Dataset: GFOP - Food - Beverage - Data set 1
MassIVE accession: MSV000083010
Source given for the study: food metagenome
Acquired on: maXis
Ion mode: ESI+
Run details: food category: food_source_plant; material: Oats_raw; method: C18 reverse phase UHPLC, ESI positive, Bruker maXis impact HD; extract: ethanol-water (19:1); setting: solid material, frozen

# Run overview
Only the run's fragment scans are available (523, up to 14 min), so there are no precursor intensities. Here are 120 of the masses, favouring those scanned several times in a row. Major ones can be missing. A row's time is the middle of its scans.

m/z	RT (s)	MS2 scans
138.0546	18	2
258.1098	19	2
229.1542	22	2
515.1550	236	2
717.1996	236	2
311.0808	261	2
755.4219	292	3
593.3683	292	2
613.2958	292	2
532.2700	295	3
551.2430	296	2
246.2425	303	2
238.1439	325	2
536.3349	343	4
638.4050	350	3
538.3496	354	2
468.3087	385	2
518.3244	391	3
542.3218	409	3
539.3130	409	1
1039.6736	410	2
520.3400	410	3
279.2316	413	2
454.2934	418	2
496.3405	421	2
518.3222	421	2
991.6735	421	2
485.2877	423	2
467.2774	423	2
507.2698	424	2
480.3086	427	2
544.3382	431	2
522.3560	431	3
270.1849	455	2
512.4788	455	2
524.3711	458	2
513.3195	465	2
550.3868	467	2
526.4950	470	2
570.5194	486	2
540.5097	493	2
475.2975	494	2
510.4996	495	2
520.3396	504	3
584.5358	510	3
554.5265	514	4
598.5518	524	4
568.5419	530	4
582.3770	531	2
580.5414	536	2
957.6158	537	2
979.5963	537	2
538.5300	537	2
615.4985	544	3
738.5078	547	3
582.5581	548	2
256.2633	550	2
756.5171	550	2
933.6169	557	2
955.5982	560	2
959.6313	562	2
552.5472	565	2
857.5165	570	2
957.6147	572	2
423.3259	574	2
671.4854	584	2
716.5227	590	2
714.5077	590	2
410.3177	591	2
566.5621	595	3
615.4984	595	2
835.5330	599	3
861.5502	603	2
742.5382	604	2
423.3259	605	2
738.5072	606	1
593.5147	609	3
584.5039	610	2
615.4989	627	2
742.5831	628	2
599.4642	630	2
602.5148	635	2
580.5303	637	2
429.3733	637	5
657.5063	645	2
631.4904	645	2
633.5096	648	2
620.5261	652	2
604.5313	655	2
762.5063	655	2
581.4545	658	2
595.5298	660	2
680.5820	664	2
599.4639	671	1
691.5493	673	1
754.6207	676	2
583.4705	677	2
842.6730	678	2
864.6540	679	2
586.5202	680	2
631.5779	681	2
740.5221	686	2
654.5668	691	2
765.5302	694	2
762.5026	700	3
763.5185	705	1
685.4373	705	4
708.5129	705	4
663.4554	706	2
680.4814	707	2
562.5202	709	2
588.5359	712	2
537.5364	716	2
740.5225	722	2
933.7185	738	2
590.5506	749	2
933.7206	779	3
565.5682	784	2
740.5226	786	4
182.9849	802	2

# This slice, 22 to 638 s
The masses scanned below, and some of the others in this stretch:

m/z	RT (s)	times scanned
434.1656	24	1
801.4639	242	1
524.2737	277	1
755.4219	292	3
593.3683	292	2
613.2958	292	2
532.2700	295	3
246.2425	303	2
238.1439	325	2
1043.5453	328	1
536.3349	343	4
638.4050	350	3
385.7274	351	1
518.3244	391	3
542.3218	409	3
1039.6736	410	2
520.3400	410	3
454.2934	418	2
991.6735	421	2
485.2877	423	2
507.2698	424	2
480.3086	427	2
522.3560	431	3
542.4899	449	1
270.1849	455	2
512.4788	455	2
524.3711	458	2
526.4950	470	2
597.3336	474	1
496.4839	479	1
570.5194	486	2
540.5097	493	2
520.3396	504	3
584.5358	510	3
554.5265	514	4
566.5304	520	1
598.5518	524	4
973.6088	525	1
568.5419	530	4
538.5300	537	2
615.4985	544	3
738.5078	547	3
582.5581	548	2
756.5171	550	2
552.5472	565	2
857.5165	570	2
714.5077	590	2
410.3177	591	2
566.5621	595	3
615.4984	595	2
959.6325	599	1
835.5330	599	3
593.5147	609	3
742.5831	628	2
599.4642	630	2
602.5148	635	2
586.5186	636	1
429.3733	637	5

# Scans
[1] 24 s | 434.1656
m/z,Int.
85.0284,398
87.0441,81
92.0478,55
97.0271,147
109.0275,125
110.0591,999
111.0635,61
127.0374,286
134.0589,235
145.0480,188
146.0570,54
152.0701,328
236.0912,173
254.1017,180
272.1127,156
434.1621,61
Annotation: Neutral losses: C6H10O5 to 272.1127, C6H12O6 to 254.1017, C12H20O10 to 110.0591. Small ions: 152.0701 C8H10NO2+, 87.0441 C4H7O2+, 85.0284 C4H5O2+.

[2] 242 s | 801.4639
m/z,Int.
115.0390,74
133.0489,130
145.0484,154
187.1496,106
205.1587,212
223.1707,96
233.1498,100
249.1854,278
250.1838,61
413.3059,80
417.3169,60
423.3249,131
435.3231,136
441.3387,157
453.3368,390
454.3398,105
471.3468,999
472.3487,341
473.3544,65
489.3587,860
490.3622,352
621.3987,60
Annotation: Ion formula probably C41H69O15+. (p = 0.61).
Fragment ions:
- m/z 621.3987 C35H57O9+
- m/z 489.3587 C30H49O5+
- m/z 471.3468 C30H47O4+
- m/z 453.3368 C30H45O3+
- m/z 423.3249 C29H43O2+
- m/z 413.3059 C27H41O3+
- m/z 249.1854 C16H25O2+
- m/z 205.1587 C14H21O+
- m/z 133.0489 C5H9O4+
- m/z 115.0390 C5H7O3+

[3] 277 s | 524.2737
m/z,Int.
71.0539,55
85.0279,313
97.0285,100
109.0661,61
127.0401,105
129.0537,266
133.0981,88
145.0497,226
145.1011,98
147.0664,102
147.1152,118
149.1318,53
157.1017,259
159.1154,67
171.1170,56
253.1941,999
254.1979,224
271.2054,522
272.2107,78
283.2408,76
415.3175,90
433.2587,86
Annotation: Small ions: 171.1170 C13H15+, 157.1017 C12H13+, 147.0664 C7H7N4+, 145.1011 C11H13+, 145.0497 C6H9O4+, 97.0285 C5H5O2+, 85.0279 C4H5O2+.

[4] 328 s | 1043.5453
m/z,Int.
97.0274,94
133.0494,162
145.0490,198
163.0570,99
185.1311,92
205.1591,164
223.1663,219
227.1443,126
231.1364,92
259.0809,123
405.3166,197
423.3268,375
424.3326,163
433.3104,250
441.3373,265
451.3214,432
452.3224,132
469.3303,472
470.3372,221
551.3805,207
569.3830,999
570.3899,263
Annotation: Ion formula probably C52H83O21+. (p = 0.88).
Fragment ions:
- m/z 470.3372 C30H46O4+•
- m/z 469.3303 C30H45O4+
- m/z 451.3214 C30H43O3+
- m/z 441.3373 C29H45O3+
- m/z 433.3104 C30H41O2+
- m/z 423.3268 C29H43O2+
- m/z 259.0809 C11H15O7+
- m/z 205.1591 C14H21O+
- m/z 145.0490 C6H9O4+
- m/z 133.0494 C5H9O4+
- m/z 97.0274 C5H5O2+

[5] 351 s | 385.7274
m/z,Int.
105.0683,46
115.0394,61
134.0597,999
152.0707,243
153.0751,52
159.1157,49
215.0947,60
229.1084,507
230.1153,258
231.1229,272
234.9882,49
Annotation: Small ions: 152.0707 C8H10NO2+, 115.0394 C5H7O3+.

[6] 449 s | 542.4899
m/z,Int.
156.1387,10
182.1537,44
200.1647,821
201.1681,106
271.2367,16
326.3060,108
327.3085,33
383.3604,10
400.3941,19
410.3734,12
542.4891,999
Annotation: Ion formula probably C31H64N3O4+. (p = 0.58).
Fragment ions:
- m/z 542.4891 C31H64N3O4+ (precursor)
- m/z 326.3060 C20H40NO2+
- m/z 200.1647 C11H22NO2+
- m/z 182.1537 C11H20NO+

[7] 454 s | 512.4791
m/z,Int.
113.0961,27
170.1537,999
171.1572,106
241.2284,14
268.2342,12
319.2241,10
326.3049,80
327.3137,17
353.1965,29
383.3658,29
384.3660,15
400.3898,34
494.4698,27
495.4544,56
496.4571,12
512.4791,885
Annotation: Ion formula probably C30H62N3O3+. (p = 0.67).
Fragment ions:
- m/z 512.4791 C30H62N3O3+ (precursor)
- m/z 326.3049 C20H40NO2+
- m/z 170.1537 C10H20NO+

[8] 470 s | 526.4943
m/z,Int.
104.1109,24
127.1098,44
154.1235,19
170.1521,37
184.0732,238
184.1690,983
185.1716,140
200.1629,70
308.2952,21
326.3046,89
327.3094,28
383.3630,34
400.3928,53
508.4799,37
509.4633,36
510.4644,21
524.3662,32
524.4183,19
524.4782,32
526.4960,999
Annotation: Ion formula probably C31H64N3O3+. A better scan would help confirm this. (p = 0.69).
Fragment ions:
- m/z 526.4960 C31H64N3O3+ (precursor)
- m/z 400.3928 C28H50N+
- m/z 326.3046 C20H40NO2+
- m/z 184.1690 C11H22NO+

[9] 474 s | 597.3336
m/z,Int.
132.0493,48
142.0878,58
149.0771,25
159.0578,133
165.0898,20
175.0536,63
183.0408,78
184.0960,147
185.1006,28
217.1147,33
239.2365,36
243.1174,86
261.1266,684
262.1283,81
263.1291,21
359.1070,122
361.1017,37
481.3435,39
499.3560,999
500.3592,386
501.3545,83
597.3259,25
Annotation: [M+H]+ of C27H53N2O8PS; a weak lead is hexadecanoyl-4'-phosphopantetheine, CCCCCCCCCCCCCCCC(=O)SCCNC(=O)CCNC(=O)C(O)C(C)(C)COP(=O)(O)O or something close to it. (p = 0.64).
Fragment ions:
- m/z 597.3259 C27H54N2O8PS+ (precursor)
- m/z 499.3560 C27H51N2O4S+ loss of H3PO4
- m/z 184.0960 C9H14NO3+

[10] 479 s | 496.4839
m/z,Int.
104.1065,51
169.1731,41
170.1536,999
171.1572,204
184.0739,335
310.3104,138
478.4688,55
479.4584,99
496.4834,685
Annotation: Small ions: 170.1536 C10H20NO+, 104.1065 C5H14NO+.

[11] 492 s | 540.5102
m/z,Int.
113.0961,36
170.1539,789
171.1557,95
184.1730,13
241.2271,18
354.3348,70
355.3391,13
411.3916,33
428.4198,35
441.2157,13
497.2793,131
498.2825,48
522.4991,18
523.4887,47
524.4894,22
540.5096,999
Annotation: Ion formula probably C32H66N3O3+. (p = 0.61).
Fragment ions:
- m/z 540.5096 C32H66N3O3+ (precursor)
- m/z 428.4198 C25H54N3O2+
- m/z 170.1539 C10H20NO+
- m/z 113.0961 C7H13O+

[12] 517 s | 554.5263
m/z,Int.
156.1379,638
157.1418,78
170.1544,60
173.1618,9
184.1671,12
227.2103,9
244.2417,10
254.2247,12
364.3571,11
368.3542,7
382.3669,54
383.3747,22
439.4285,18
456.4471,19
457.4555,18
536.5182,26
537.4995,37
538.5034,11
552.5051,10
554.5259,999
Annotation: Tentative formulas, best first: C33H68N3O3+ 0.88. If right, neutral C33H67N3O3, [M+H]+. Under C33H68N3O3+: assigned product ions: 537.4995 C33H65N2O3+, 382.3669 C24H48NO2+, 170.1544 C10H20NO+, 156.1379 C9H18NO+.

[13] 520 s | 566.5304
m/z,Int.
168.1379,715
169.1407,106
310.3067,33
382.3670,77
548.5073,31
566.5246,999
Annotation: Small ions: 168.1379 C10H18NO+. Tentative formulas, best first: C39H68NO+ 0.64. If right, neutral C39H67NO, [M+H]+.

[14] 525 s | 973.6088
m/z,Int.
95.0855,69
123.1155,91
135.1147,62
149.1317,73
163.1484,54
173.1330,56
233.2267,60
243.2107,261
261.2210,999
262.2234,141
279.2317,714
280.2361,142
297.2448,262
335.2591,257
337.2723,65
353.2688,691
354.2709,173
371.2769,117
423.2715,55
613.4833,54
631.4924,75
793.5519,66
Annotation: Small ions: 173.1330 C13H17+, 163.1484 C12H19+, 95.0855 C7H11+.

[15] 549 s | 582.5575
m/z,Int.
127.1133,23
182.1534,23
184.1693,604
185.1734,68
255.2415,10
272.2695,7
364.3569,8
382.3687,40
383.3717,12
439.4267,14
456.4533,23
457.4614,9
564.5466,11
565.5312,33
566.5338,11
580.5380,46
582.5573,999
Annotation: Tentative formulas, best first: C35H72N3O3+ 0.79. If right, neutral C35H71N3O3, [M+H]+. Under C35H72N3O3+: fragments: 565.5312 C35H69N2O3+, 382.3687 C24H48NO2+, 184.1693 C11H22NO+.

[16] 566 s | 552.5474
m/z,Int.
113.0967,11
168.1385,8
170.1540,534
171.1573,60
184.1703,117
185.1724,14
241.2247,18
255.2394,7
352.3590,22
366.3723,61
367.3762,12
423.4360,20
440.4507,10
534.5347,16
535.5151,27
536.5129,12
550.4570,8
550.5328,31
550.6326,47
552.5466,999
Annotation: C34H70N3O2+; most likely C34H69N3O2 as [M+H]+. No structure assigned. A better scan would help confirm this. (p = 0.75).
Fragment ions:
- m/z 552.5466 C34H70N3O2+ (precursor)
- m/z 366.3723 C24H48NO+
- m/z 184.1703 C11H22NO+
- m/z 170.1540 C10H20NO+

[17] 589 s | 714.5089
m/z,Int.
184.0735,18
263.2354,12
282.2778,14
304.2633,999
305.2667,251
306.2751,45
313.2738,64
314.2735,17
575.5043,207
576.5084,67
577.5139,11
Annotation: C39H73NO8P+; most likely C39H72NO8P as [M+H]+. No structure assigned. (p = 0.87).
Fragment ions:
- m/z 575.5043 C37H67O4+
- m/z 313.2738 C19H37O3+
- m/z 304.2633 C20H34NO+

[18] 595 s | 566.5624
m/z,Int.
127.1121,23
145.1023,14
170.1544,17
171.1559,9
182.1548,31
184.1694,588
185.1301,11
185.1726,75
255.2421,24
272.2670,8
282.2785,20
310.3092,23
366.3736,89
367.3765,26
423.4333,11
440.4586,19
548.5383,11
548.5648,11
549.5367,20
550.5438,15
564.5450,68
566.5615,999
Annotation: C35H72N3O2+; most likely C35H71N3O2 as [M+H]+. No structure assigned. (p = 0.85).
Candidates for C35H71N3O2 [M+H]+, with the chance of each:
- CCCCCCCCCCCCCCCCCCCC(=O)NCCCCNCCCNC(=O)CCCCCCC (in silico), p=0.14
- none of these, p=0.86
Fragment ions:
- m/z 566.5615 C35H72N3O2+ (precursor)
- m/z 366.3736 C24H48NO+
- m/z 255.2421 C15H31N2O+
- m/z 184.1694 C11H22NO+
- m/z 182.1548 C11H20NO+

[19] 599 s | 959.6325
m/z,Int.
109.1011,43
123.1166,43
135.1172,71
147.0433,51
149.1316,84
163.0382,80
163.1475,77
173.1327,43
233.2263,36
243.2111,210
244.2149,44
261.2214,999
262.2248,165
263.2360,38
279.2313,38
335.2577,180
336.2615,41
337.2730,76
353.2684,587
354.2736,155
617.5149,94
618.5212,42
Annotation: Small ions: 163.1475 C12H19+, 135.1172 C10H15+.

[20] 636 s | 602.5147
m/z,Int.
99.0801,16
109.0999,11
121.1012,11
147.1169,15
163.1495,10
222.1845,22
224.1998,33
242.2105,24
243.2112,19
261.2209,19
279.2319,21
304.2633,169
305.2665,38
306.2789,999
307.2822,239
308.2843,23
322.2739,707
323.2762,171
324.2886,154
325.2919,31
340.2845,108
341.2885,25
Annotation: Likely the lipid Cer 36:2;O3 (C36H69NO4, [M+Na]+). This ion alone may not settle the call. (p = 0.81).
Fragment ions:
- m/z 340.2845 C20H38NO3+
- m/z 324.2886 C20H38NO2+
- m/z 322.2739 C20H36NO2+
- m/z 306.2789 C20H36NO+
- m/z 304.2633 C20H34NO+

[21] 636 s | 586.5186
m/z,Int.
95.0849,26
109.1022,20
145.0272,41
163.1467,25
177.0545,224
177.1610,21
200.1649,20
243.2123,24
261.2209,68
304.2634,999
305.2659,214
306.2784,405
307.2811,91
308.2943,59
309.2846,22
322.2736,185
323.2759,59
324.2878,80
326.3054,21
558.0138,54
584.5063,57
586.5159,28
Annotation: Tentative formulas, best first: C38H68NO3+ 0.68. If right, neutral C38H67NO3, [M+H]+. Under C38H68NO3+: assigned product ions: 322.2736 C20H36NO2+, 308.2943 C20H38NO+, 306.2784 C20H36NO+, 304.2634 C20H34NO+, 261.2209 C18H29O+, 177.0545 C10H9O3+.

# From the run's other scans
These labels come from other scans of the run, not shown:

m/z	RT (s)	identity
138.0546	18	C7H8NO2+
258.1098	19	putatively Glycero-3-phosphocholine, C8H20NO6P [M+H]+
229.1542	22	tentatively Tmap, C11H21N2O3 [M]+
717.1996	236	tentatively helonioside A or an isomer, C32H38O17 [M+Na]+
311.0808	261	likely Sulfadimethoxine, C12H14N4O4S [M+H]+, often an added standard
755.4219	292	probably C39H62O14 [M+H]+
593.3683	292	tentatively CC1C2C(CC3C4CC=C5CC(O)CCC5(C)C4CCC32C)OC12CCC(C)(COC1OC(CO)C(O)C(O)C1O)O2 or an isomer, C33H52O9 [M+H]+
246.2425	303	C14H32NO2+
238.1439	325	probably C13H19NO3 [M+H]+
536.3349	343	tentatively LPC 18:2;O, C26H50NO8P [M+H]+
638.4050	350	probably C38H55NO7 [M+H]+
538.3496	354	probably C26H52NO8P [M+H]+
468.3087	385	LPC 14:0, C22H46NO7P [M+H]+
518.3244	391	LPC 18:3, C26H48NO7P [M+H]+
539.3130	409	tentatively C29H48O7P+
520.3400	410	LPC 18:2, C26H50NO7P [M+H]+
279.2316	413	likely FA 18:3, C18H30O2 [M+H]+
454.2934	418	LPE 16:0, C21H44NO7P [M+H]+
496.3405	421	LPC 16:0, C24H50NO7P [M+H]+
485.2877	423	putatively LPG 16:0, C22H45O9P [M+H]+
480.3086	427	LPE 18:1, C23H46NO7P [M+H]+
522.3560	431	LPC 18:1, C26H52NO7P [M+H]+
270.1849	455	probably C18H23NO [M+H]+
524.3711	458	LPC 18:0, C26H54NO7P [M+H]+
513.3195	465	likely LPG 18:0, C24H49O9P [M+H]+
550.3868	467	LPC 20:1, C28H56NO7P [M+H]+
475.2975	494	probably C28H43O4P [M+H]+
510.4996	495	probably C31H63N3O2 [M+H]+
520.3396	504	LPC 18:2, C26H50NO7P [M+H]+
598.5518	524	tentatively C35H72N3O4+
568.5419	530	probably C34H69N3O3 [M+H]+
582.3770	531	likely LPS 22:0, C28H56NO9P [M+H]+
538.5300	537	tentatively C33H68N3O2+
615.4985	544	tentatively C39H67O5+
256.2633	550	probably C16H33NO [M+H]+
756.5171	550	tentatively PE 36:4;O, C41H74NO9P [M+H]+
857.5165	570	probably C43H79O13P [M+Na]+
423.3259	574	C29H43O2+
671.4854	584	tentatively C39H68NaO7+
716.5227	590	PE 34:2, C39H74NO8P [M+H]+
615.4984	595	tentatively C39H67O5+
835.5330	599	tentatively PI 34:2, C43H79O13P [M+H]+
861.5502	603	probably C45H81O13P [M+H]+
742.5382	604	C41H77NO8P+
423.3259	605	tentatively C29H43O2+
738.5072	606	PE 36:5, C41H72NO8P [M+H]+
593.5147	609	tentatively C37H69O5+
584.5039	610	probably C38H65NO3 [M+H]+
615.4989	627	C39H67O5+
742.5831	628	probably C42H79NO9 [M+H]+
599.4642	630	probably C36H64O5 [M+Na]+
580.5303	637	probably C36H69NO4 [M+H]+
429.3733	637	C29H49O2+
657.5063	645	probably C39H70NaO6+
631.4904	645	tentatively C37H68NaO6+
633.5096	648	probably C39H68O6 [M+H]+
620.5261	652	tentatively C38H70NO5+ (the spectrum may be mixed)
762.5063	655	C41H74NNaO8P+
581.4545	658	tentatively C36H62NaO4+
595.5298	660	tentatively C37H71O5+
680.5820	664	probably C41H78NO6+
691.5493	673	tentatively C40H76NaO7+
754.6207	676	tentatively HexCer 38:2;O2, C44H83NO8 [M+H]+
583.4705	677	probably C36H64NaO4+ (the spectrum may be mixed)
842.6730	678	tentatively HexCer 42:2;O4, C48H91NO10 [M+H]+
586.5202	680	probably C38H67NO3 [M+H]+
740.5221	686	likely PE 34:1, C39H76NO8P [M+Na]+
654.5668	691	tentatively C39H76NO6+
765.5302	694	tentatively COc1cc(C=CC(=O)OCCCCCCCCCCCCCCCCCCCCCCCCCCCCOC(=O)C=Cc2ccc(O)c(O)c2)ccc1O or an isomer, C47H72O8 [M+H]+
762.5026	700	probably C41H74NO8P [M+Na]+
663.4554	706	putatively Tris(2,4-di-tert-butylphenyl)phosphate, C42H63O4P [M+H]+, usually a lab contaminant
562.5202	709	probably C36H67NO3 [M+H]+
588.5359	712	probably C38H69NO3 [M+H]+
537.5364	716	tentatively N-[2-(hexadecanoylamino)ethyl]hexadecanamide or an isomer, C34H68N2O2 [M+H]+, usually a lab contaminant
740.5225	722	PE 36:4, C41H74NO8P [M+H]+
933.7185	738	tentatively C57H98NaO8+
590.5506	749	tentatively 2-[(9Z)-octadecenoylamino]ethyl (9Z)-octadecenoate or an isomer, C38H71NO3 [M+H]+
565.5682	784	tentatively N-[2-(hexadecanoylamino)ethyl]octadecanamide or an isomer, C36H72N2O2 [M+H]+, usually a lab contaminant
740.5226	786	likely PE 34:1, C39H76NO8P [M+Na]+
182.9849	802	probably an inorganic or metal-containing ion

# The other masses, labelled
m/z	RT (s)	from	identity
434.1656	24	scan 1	unassigned
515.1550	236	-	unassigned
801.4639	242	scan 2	tentatively C41H69O15+
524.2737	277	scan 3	unassigned
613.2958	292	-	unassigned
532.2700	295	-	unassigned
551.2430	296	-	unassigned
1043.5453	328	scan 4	tentatively C52H83O21+
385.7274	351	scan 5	unassigned
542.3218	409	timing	probably [M+Na]+ of the molecule that gives 520.3400 (LPC 18:2)
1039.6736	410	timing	probably [2M+H]+ of the molecule that gives 520.3400 (LPC 18:2)
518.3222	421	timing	probably [M+Na]+ of the molecule that gives 496.3405 (LPC 16:0)
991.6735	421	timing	probably [2M+H]+ of the molecule that gives 496.3405 (LPC 16:0)
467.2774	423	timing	probably [M+H-H2O]+ of the molecule that gives 485.2877 (putatively LPG 16:0)
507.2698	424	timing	probably [M+Na]+ of the molecule that gives 485.2877 (putatively LPG 16:0)
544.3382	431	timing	probably [M+Na]+ of the molecule that gives 522.3560 (LPC 18:1)
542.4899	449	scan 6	tentatively C31H64N3O4+
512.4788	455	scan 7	tentatively C30H62N3O3+
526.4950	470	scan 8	tentatively C31H64N3O3+
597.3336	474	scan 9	tentatively hexadecanoyl-4'-phosphopantetheine or an isomer, C27H53N2O8PS [M+H]+
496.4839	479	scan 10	unassigned
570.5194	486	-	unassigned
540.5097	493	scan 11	tentatively C32H66N3O3+
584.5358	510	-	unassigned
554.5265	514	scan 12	unassigned
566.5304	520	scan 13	unassigned
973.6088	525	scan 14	unassigned
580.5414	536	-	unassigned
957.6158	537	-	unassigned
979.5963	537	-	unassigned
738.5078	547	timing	probably [M+H-H2O]+ of the molecule that gives 756.5171 (tentatively PE 36:4;O)
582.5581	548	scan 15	unassigned
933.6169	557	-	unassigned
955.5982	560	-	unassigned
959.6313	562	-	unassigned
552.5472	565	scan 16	probably C34H69N3O2 [M+H]+
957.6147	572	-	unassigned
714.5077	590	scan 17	probably C39H72NO8P [M+H]+
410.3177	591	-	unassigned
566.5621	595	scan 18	probably C35H71N3O2 [M+H]+
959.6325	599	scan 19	unassigned
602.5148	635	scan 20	likely Cer 36:2;O3, C36H69NO4 [M+Na]+
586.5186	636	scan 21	unassigned
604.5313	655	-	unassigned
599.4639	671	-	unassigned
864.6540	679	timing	probably [M+Na]+ of the molecule that gives 842.6730 (tentatively HexCer 42:2;O4)
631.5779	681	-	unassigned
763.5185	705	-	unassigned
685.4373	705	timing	probably [M+Na]+ of the molecule that gives 663.4554 (putatively Tris(2,4-di-tert-butylphenyl)phosphate), usually a lab contaminant
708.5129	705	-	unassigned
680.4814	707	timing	probably [M+NH4]+ of the molecule that gives 663.4554 (putatively Tris(2,4-di-tert-butylphenyl)phosphate), usually a lab contaminant
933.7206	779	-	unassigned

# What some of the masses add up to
- At 410 s, 3 masses probably come from one molecule, LPC 18:2 (C26H50NO7P): 520.3400 [M+H]+, 542.3218 [M+Na]+ and 1039.6736 [2M+H]+.
- At 421 s, 3 masses probably come from one molecule, LPC 16:0 (C24H50NO7P): 496.3405 [M+H]+, 518.3222 [M+Na]+ and 991.6735 [2M+H]+.
- At 423 s, 3 masses probably come from one molecule, putatively LPG 16:0 (C22H45O9P): 485.2877 [M+H]+, 507.2698 [M+Na]+ and 467.2774 [M+H-H2O]+.
- At 431 s, 2 masses probably come from one molecule, LPC 18:1 (C26H52NO7P): 522.3560 [M+H]+ and 544.3382 [M+Na]+.
- At 550 s, 2 masses probably come from one molecule, tentatively PE 36:4;O (C41H74NO9P): 756.5171 [M+H]+ and 738.5078 [M+H-H2O]+.
- At 678 s, 2 masses probably come from one molecule, tentatively HexCer 42:2;O4 (C48H91NO10): 842.6730 [M+H]+ and 864.6540 [M+Na]+.
- At 706 s, 3 masses probably come from one molecule, putatively Tris(2,4-di-tert-butylphenyl)phosphate (C42H63O4P), usually a lab contaminant: 663.4554 [M+H]+, 685.4373 [M+Na]+ and 680.4814 [M+NH4]+.